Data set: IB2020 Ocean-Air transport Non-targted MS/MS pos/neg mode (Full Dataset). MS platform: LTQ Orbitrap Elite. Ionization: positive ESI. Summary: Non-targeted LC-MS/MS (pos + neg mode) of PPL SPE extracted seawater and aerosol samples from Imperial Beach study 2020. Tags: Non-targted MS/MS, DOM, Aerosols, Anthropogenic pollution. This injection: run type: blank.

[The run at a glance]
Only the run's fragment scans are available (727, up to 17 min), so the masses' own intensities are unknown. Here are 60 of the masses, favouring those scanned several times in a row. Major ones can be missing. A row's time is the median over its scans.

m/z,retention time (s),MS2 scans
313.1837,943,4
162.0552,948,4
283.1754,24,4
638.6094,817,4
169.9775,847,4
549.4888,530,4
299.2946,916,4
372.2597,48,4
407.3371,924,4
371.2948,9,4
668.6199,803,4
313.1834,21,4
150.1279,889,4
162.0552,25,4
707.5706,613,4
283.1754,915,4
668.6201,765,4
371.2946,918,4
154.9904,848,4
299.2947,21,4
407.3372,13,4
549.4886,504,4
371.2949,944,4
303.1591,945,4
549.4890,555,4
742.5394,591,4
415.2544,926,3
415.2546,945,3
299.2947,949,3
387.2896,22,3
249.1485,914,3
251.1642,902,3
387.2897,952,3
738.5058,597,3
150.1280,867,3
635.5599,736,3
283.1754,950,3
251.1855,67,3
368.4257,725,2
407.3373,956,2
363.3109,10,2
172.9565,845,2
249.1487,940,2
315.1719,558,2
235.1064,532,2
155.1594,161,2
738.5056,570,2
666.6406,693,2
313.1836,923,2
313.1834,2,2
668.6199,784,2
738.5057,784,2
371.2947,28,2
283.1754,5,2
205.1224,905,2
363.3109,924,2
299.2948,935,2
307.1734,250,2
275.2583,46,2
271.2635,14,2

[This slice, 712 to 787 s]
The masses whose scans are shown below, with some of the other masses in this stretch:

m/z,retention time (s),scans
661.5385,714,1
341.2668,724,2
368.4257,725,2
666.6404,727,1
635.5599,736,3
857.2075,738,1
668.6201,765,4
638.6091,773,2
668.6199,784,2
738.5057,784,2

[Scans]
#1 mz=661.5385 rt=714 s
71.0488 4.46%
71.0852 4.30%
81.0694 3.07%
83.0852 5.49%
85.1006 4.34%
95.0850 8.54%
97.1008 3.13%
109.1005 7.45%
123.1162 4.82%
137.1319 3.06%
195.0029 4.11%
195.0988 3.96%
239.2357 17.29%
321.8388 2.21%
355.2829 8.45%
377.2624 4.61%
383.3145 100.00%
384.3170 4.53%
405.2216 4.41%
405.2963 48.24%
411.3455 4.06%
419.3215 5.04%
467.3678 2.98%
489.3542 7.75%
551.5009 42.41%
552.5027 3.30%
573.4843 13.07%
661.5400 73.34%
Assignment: Fragments with one fitting formula: 109.1005 C8H13+, 95.0850 C7H11+, 83.0852 C6H11+. Ranked ion formulas (unconfirmed): C39H74NaO6+ 0.13. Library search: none.

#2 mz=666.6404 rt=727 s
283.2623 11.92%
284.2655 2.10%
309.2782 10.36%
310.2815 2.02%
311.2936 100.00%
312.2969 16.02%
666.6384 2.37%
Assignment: Tentative composition C42H84NO4+. Estimated probability 0.64.
Fragment ions:
666.6384 C42H84NO4+ (precursor)
311.2936 C20H39O2+
309.2782 C20H37O2+
283.2623 C18H35O2+

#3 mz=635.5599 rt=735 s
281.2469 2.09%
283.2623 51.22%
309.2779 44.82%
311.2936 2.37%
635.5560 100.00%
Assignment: Ranked ion formulas (unconfirmed): C40H75O5+ 0.32; C38H76NaO5+ 0.10. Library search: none.

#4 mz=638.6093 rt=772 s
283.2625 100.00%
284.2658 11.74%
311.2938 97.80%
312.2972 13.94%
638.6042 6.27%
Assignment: Tentative composition C40H80NO4+. Estimated probability 0.85.
Fragment ions:
638.6042 C40H80NO4+ (precursor)
311.2938 C20H39O2+
283.2625 C18H35O2+

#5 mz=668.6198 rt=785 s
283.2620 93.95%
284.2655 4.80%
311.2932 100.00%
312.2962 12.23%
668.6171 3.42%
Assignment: Composition C41H82NO5+; not identified further. A better scan would help confirm this. Estimated probability 0.91.
Fragment ions:
668.6171 C41H82NO5+ (precursor)
311.2932 C20H39O2+
283.2620 C18H35O2+

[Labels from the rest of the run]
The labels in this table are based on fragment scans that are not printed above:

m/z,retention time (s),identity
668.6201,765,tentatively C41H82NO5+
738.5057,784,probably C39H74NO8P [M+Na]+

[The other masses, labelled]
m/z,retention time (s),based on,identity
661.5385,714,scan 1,unassigned
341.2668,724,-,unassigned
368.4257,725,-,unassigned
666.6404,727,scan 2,tentatively C42H84NO4+
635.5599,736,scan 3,unassigned
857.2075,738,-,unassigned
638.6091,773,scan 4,tentatively C40H80NO4+
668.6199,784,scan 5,probably C41H82NO5+